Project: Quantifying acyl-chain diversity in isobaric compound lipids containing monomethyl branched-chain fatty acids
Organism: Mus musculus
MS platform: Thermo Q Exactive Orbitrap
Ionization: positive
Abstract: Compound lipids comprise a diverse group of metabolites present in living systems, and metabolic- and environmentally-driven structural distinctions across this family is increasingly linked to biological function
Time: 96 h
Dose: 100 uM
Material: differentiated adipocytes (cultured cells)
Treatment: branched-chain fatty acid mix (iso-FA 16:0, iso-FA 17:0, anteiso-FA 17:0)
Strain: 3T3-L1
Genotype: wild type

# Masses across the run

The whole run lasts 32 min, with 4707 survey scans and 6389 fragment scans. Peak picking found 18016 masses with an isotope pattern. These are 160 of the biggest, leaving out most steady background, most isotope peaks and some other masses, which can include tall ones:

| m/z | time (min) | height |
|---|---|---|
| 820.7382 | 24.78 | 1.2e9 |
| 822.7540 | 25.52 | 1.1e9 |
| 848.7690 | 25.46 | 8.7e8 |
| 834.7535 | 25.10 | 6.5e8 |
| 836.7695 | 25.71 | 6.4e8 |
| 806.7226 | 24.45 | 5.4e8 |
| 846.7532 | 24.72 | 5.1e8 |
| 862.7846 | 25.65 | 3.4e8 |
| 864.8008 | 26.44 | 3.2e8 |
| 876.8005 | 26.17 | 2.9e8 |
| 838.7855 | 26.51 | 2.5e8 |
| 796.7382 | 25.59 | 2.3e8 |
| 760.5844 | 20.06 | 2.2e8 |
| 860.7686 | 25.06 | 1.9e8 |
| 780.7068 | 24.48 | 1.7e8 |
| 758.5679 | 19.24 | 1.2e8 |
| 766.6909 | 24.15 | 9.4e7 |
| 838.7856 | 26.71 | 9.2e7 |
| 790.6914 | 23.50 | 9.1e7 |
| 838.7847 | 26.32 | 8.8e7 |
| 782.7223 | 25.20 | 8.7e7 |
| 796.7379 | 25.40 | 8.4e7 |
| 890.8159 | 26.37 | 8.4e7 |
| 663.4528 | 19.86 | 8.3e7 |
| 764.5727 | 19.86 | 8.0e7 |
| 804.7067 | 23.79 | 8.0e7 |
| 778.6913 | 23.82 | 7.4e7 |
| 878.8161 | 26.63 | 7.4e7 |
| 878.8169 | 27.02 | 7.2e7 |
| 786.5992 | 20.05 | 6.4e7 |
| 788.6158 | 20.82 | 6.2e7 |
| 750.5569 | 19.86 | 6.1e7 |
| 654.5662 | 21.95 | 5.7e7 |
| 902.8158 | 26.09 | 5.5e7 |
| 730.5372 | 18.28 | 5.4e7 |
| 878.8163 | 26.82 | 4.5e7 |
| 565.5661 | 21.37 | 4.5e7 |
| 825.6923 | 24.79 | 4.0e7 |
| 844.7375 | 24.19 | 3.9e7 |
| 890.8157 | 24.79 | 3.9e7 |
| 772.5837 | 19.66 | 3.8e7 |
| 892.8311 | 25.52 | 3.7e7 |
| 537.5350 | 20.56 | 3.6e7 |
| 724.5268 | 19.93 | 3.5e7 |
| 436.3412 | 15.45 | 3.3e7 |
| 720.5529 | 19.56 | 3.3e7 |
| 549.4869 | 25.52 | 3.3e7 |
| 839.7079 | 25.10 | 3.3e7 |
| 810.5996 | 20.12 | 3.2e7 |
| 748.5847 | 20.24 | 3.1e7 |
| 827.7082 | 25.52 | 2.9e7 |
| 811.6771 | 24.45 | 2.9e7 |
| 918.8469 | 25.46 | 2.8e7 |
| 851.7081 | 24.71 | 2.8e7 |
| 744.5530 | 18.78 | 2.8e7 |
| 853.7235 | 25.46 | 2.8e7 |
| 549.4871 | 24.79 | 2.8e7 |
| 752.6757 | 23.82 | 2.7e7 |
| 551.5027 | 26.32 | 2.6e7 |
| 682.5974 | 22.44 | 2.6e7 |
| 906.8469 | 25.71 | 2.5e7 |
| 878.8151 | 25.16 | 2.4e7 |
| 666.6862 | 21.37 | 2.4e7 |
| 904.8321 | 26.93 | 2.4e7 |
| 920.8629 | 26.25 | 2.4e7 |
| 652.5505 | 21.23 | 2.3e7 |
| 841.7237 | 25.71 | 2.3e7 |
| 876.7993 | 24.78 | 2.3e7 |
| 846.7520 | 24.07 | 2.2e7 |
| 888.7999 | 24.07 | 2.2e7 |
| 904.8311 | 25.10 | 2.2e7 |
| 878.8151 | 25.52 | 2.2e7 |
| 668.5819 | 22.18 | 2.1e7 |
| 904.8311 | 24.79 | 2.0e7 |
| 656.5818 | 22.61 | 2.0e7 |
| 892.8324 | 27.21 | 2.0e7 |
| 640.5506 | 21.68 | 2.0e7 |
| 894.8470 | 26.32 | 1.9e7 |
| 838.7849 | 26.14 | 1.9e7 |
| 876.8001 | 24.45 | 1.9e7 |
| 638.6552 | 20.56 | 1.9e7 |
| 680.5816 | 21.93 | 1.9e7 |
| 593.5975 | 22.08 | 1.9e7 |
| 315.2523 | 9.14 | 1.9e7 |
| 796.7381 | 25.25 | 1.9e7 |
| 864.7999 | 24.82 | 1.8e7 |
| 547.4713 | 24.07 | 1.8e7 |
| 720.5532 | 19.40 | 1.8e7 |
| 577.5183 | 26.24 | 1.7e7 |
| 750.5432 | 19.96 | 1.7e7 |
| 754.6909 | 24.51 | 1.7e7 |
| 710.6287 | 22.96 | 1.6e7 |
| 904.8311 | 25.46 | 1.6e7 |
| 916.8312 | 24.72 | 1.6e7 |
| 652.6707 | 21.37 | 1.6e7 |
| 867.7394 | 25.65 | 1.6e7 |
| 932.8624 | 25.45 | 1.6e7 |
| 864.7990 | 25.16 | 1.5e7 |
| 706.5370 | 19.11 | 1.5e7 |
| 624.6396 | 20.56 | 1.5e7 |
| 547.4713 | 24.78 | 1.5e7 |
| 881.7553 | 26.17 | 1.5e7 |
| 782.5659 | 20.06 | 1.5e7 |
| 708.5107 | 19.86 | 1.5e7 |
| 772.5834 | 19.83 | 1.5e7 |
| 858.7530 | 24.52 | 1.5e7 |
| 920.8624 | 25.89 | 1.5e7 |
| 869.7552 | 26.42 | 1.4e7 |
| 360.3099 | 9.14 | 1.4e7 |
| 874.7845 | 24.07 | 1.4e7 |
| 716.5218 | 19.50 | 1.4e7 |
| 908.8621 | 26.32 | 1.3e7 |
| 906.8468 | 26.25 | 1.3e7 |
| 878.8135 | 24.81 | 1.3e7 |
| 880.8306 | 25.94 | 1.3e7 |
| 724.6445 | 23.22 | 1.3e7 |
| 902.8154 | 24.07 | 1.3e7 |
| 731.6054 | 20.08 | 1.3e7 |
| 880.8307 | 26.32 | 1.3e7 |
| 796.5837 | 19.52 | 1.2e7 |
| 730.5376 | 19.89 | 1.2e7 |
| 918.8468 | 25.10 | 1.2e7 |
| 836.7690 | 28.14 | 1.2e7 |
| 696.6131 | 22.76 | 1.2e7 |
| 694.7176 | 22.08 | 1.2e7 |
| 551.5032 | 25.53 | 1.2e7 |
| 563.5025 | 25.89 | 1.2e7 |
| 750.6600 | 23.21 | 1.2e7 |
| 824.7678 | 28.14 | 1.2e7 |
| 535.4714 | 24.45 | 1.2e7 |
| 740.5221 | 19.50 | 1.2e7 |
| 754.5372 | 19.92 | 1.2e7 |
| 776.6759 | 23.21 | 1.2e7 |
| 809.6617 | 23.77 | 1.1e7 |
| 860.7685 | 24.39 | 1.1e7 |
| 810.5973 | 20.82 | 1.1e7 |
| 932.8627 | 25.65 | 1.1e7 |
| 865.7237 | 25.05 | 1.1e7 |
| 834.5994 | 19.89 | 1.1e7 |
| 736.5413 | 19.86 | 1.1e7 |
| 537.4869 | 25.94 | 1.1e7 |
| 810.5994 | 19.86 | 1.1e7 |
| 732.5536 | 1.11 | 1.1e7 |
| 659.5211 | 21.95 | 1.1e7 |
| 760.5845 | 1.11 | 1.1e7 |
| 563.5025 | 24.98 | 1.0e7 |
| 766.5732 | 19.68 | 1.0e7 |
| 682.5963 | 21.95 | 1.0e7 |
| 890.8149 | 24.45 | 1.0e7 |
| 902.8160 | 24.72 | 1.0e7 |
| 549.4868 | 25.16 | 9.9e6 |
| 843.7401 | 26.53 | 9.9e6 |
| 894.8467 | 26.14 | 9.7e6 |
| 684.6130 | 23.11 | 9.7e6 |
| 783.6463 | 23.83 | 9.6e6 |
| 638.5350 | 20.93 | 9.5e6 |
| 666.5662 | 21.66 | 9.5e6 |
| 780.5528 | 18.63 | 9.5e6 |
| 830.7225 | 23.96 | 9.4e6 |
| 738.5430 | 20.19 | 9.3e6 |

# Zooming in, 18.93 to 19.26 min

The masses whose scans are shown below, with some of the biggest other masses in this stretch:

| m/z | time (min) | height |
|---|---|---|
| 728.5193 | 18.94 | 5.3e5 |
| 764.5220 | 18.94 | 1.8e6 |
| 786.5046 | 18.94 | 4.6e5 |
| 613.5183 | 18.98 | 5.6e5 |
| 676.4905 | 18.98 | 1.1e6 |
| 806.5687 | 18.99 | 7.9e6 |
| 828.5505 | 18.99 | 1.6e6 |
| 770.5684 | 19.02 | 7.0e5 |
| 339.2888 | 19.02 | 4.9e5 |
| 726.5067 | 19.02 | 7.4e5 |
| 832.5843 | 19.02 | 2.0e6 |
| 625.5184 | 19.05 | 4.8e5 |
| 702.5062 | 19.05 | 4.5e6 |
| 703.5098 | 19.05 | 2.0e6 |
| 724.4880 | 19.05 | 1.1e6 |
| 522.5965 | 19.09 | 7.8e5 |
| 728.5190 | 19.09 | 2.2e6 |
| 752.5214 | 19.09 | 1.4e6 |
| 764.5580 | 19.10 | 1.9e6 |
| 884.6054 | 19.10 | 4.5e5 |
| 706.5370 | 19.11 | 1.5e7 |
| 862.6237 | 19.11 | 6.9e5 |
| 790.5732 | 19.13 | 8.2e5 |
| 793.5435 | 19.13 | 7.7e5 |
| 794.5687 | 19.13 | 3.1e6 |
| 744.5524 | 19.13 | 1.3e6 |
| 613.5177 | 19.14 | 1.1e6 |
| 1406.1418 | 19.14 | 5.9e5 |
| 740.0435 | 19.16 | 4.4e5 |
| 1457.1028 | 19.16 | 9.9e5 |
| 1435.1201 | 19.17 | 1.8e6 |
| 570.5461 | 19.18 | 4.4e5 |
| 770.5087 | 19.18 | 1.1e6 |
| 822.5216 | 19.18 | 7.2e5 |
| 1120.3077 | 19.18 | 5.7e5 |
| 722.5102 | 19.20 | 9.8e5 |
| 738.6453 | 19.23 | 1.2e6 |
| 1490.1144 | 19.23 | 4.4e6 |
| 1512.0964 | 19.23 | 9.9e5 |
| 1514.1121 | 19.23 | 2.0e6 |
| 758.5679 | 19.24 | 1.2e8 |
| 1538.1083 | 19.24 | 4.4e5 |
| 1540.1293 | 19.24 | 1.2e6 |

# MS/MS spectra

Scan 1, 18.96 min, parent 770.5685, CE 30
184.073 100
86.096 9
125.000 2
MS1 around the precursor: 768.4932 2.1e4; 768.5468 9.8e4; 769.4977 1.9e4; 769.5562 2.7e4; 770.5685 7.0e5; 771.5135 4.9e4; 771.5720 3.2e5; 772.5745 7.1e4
Composition C43H81NO8P+; not identified further. Estimated probability 1.00. Class: Glycerophospholipids.
Annotated peaks:
86.096 C5H12N+
184.073 C5H15NO4P+

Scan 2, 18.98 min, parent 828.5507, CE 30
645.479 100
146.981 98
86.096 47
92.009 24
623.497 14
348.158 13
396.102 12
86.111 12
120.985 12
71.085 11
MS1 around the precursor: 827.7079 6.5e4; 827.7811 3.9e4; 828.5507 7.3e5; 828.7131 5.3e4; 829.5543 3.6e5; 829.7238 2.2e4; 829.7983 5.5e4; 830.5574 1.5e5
C46H80NNaO8P+; most likely C46H80NO8P as [M+Na]+. No structure assigned. Estimated probability 0.83. Class: Glycerophospholipids.
Annotated peaks:
71.085 C5H11+
86.096 C5H12N+
146.981 C2H5NaO4P+
348.158 C22H22NO3+

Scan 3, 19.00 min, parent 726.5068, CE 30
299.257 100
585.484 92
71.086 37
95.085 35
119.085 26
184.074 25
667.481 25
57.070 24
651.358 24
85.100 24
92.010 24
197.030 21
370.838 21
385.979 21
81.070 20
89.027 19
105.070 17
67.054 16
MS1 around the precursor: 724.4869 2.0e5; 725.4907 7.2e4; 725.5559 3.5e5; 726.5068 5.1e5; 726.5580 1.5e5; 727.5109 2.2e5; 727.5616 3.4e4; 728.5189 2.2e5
Composition C40H73NO8P+; not identified further. Estimated probability 0.97. Class: Glycerophospholipids. This scan alone may not settle the call.
Annotated peaks:
57.070 C4H9+
67.054 C5H7+
71.086 C5H11+
81.070 C6H9+
85.100 C6H13+
95.085 C7H11+
105.070 C8H9+
119.085 C9H11+
184.074 C5H15NO4P+
299.257 C18H35O3+

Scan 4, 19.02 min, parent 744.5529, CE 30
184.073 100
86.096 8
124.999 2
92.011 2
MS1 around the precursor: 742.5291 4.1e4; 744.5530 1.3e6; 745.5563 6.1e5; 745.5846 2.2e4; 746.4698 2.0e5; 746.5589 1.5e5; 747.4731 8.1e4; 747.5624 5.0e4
Composition C41H79NO8P+; not identified further. Estimated probability 1.00. Class: Glycerophospholipids.
Annotated peaks:
86.096 C5H12N+
184.073 C5H15NO4P+

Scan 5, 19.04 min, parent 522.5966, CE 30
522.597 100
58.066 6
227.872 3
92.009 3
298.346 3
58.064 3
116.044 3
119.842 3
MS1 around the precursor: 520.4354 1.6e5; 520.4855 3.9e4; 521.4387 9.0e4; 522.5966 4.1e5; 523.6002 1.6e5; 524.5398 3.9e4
Best ion formula, uncertain: C36H76N+.

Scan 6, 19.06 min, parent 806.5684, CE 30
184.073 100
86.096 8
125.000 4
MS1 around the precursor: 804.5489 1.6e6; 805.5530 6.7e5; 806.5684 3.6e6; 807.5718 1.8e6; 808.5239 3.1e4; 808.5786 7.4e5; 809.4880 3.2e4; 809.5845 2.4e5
Appears at about the same time as scan 2, and together they fit one molecule, C46H80NO8P, as [M+Na]+ there and [M+H]+ here. Level 3: PC 38:6 | C46H80NO8P | [M+H]+.
Annotated peaks:
86.096 C5H12N+
184.073 C5H15NO4P+

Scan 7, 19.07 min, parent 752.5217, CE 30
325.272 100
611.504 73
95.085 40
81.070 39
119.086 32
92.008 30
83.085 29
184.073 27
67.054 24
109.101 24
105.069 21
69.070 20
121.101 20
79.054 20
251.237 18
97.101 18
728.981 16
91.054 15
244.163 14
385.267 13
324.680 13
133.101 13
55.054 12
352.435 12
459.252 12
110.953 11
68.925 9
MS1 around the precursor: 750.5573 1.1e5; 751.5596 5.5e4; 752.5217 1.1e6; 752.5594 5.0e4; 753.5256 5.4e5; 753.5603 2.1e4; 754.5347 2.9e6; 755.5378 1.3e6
Composition C42H75NO8P+; not identified further. Estimated probability 0.98. Class: Glycerophospholipids.
Annotated peaks:
55.054 C4H7+
67.054 C5H7+
69.070 C5H9+
79.054 C6H7+
81.070 C6H9+
83.085 C6H11+
91.054 C7H7+
95.085 C7H11+
97.101 C7H13+
105.069 C8H9+
109.101 C8H13+
119.086 C9H11+
121.101 C9H13+
133.101 C10H13+
184.073 C5H15NO4P+
251.237 C17H31O+
325.272 C20H37O3+

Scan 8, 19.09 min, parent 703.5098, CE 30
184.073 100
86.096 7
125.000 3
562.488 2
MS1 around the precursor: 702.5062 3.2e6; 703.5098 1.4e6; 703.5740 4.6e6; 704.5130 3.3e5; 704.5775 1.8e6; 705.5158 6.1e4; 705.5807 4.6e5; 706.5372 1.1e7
Composition C38H73NO8P+; not identified further. Estimated probability 0.96. Class: Glycerophospholipids. The selected precursor is its M+1 isotope peak. The spectrum may be mixed.

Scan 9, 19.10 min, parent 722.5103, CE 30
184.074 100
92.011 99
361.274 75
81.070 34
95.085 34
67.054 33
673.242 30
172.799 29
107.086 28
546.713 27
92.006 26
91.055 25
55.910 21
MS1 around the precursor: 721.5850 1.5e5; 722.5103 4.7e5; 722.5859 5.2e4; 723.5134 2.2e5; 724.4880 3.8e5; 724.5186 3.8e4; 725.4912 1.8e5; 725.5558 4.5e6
Best ion formula, uncertain: C41H73NO7P+. Estimated probability 0.66. Class: Glycerophospholipids.
Annotated peaks:
67.054 C5H7+
81.070 C6H9+
91.055 C7H7+
95.085 C7H11+
107.086 C8H11+
184.074 C5H15NO4P+
361.274 C23H37O3+

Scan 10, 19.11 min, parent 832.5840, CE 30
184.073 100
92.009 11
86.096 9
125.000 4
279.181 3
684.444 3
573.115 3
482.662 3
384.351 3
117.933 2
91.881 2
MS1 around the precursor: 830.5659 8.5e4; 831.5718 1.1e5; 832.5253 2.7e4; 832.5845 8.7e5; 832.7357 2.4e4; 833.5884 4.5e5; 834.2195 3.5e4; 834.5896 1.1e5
[M+H]+ of PC 40:7, C48H82NO8P (rule-based lipid annotation). Sum composition; the individual chains are not resolved.
Annotated peaks:
86.096 C5H12N+
125.000 C2H6O4P+
184.073 C5H15NO4P+

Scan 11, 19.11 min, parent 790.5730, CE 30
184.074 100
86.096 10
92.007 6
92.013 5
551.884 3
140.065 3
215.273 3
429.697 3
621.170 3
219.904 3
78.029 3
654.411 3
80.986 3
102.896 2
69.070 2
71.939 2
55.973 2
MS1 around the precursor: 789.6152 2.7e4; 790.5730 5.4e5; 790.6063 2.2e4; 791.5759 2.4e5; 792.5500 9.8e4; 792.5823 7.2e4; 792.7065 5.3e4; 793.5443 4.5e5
Level 3: PC O-38:7 | C46H80NO7P | [M+H]+. Only the total of carbons and double bonds is known.
Annotated peaks:
86.096 C5H12N+
184.074 C5H15NO4P+

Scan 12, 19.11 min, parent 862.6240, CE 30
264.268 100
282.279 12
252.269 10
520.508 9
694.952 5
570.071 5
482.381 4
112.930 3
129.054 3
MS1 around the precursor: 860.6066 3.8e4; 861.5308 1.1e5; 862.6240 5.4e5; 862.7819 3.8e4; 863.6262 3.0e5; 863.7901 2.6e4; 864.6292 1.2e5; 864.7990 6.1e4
A weak lead: Hex2Cer 34:1;O2, C46H87NO13, [M+H]+. Estimated probability 0.69.
Annotated peaks:
252.269 C17H34N+
264.268 C18H34N+
282.279 C18H36NO+
520.508 C34H66NO2+

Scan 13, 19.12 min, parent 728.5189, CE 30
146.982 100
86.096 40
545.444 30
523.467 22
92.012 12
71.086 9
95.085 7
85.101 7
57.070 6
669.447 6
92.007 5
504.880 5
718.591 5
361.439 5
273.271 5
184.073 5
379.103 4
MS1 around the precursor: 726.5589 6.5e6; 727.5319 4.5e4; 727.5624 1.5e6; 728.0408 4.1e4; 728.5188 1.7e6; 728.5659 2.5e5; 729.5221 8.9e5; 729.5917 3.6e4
C38H76NNaO8P+; most likely C38H76NO8P as [M+Na]+. No structure assigned. Estimated probability 0.90. Class: Glycerophospholipids.
Annotated peaks:
57.070 C4H9+
71.086 C5H11+
85.101 C6H13+
86.096 C5H12N+
95.085 C7H11+
146.982 C2H5NaO4P+
669.447 C35H67NaO8P+ loss of C3H9N

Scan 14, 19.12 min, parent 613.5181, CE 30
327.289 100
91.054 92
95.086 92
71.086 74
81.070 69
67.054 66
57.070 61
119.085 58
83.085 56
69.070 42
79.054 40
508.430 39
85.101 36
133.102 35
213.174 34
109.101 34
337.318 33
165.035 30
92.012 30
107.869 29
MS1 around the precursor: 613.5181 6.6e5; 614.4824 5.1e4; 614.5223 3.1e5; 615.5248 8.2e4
Best ion formula, uncertain: C40H69O4+.
Annotated peaks:
57.070 C4H9+
67.054 C5H7+
69.070 C5H9+
71.086 C5H11+
79.054 C6H7+
81.070 C6H9+
83.085 C6H11+
85.101 C6H13+
91.054 C7H7+
95.086 C7H11+
109.101 C8H13+
119.085 C9H11+
133.102 C10H13+
327.289 C20H39O3+

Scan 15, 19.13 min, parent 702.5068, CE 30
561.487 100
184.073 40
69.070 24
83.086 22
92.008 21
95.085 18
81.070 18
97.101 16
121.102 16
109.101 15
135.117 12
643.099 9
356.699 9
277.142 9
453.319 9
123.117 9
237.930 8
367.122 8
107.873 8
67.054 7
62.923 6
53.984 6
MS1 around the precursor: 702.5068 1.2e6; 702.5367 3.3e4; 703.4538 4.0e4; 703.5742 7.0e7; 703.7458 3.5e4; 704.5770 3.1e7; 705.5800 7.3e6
Composition C38H73NO8P+; not identified further. Estimated probability 1.00. Class: Glycerophospholipids.
Annotated peaks:
67.054 C5H7+
69.070 C5H9+
81.070 C6H9+
83.086 C6H11+
95.085 C7H11+
97.101 C7H13+
109.101 C8H13+
121.102 C9H13+
123.117 C9H15+
135.117 C10H15+
184.073 C5H15NO4P+
277.142 C16H21O4+
561.487 C36H65O4+

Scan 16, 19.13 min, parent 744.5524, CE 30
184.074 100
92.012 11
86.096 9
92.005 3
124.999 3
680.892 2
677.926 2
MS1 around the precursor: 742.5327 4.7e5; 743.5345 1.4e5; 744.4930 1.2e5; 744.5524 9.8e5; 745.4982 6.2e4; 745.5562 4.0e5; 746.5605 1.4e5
Composition C41H79NO8P+; not identified further. Estimated probability 1.00. Class: Glycerophospholipids.
Annotated peaks:
86.096 C5H12N+
184.074 C5H15NO4P+

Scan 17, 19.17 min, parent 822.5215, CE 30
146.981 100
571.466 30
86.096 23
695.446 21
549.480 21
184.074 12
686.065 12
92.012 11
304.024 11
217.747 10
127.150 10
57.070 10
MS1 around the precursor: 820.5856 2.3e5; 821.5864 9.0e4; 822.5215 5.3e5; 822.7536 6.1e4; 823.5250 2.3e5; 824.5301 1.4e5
Small ions: 86.096 C5H12N+, 57.070 C4H9+.

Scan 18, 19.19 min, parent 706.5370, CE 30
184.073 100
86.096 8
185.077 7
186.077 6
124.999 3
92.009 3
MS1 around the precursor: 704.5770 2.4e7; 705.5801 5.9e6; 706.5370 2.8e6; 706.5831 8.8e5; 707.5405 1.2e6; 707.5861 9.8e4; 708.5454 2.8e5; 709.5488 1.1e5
Elutes with scan 13, and together they fit one molecule, C38H76NO8P, as [M+Na]+ there and [M+H]+ here. phosphatidylcholine; PC 30:0; C38H76NO8P; [M+H]+.
Annotated peaks:
86.096 C5H12N+
184.073 C5H15NO4P+

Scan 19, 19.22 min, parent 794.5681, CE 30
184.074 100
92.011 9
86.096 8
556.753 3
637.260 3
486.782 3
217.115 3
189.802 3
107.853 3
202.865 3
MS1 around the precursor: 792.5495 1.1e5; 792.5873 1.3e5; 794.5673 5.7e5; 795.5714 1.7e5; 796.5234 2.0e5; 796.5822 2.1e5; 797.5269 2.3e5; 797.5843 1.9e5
Composition C45H81NO8P+; not identified further. Estimated probability 1.00. Class: Glycerophospholipids.
Annotated peaks:
86.096 C5H12N+
184.074 C5H15NO4P+

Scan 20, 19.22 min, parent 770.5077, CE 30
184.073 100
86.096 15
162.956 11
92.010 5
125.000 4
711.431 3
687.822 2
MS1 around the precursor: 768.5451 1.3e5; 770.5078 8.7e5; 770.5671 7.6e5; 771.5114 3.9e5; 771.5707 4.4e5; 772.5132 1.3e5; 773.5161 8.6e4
Best ion formula, uncertain: C43H74NNaO7P+. Estimated probability 0.85. Class: Glycerophospholipids. This ion alone may not settle the call.
Annotated peaks:
86.096 C5H12N+
92.010 C3H3NNaO+

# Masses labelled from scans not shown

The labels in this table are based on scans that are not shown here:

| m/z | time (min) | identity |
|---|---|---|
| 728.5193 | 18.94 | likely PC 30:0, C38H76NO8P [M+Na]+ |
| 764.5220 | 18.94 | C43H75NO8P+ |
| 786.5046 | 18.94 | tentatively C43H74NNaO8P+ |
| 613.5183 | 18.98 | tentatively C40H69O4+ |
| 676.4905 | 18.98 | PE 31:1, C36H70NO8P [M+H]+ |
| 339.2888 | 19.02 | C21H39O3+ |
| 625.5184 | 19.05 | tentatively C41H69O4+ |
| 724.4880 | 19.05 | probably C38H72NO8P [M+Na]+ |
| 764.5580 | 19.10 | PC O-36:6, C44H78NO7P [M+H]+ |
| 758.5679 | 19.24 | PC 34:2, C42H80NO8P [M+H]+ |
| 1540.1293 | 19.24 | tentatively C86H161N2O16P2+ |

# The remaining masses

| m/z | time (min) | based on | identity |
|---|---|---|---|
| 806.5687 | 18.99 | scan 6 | PC 38:6, C46H80NO8P [M+H]+ |
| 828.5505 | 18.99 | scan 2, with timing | probably [M+Na]+ of the molecule that gives 806.5687 (PC 38:6) |
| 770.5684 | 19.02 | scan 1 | C43H81NO8P+ |
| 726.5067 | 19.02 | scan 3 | probably C40H73NO8P+ |
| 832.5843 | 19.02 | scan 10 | PC 40:7, C48H82NO8P [M+H]+ |
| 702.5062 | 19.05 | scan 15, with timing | probably [M+H]+ of the molecule that gives 724.4880 (C38H72NO8P) |
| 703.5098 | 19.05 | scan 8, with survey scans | probably an isotope peak of 702.5062 |
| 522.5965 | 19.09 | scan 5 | tentatively C36H76N+ |
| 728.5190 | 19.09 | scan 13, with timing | probably [M+Na]+ of the molecule that gives 706.5370 (PC 30:0) |
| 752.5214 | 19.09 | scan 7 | C42H75NO8P+ |
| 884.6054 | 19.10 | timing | probably [M+Na]+ of the molecule that gives 862.6237 (tentatively Hex2Cer 34:1;O2) |
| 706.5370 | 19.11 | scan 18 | PC 30:0, C38H76NO8P [M+H]+ |
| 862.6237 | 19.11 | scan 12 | tentatively Hex2Cer 34:1;O2, C46H87NO13 [M+H]+ |
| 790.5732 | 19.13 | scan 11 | PC O-38:7, C46H80NO7P [M+H]+ |
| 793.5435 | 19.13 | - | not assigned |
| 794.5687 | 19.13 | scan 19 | C45H81NO8P+ |
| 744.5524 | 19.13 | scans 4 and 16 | C41H79NO8P+ |
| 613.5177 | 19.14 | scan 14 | tentatively C40H69O4+ |
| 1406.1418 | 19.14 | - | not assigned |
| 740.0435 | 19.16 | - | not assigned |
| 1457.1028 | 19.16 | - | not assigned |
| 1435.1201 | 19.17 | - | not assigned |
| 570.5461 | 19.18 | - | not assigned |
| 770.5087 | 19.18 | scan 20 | tentatively C43H74NNaO7P+ |
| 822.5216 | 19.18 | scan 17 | not assigned |
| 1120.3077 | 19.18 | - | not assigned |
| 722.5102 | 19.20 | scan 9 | tentatively C41H73NO7P+ |
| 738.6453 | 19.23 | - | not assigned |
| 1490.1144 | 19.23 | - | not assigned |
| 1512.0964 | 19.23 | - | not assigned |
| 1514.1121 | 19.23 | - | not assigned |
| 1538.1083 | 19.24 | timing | probably [2M+Na]+ of the molecule that gives 758.5679 (PC 34:2) |

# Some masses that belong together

- At 18.99 min, 2 masses probably come from one molecule, PC 38:6 (C46H80NO8P): 806.5687 [M+H]+ and 828.5505 [M+Na]+.
- At 19.05 min, 2 masses probably come from one molecule, C38H72NO8P: 724.4880 [M+Na]+ and 702.5062 [M+H]+.
- At 19.11 min, 2 masses probably come from one molecule, PC 30:0 (C38H76NO8P): 706.5370 [M+H]+ and 728.5190 [M+Na]+.
- At 19.11 min, 2 masses probably come from one molecule, tentatively Hex2Cer 34:1;O2 (C46H87NO13): 862.6237 [M+H]+ and 884.6054 [M+Na]+.
- At 19.24 min, 2 masses probably come from one molecule, PC 34:2 (C42H80NO8P): 758.5679 [M+H]+ and 1538.1083 [2M+Na]+.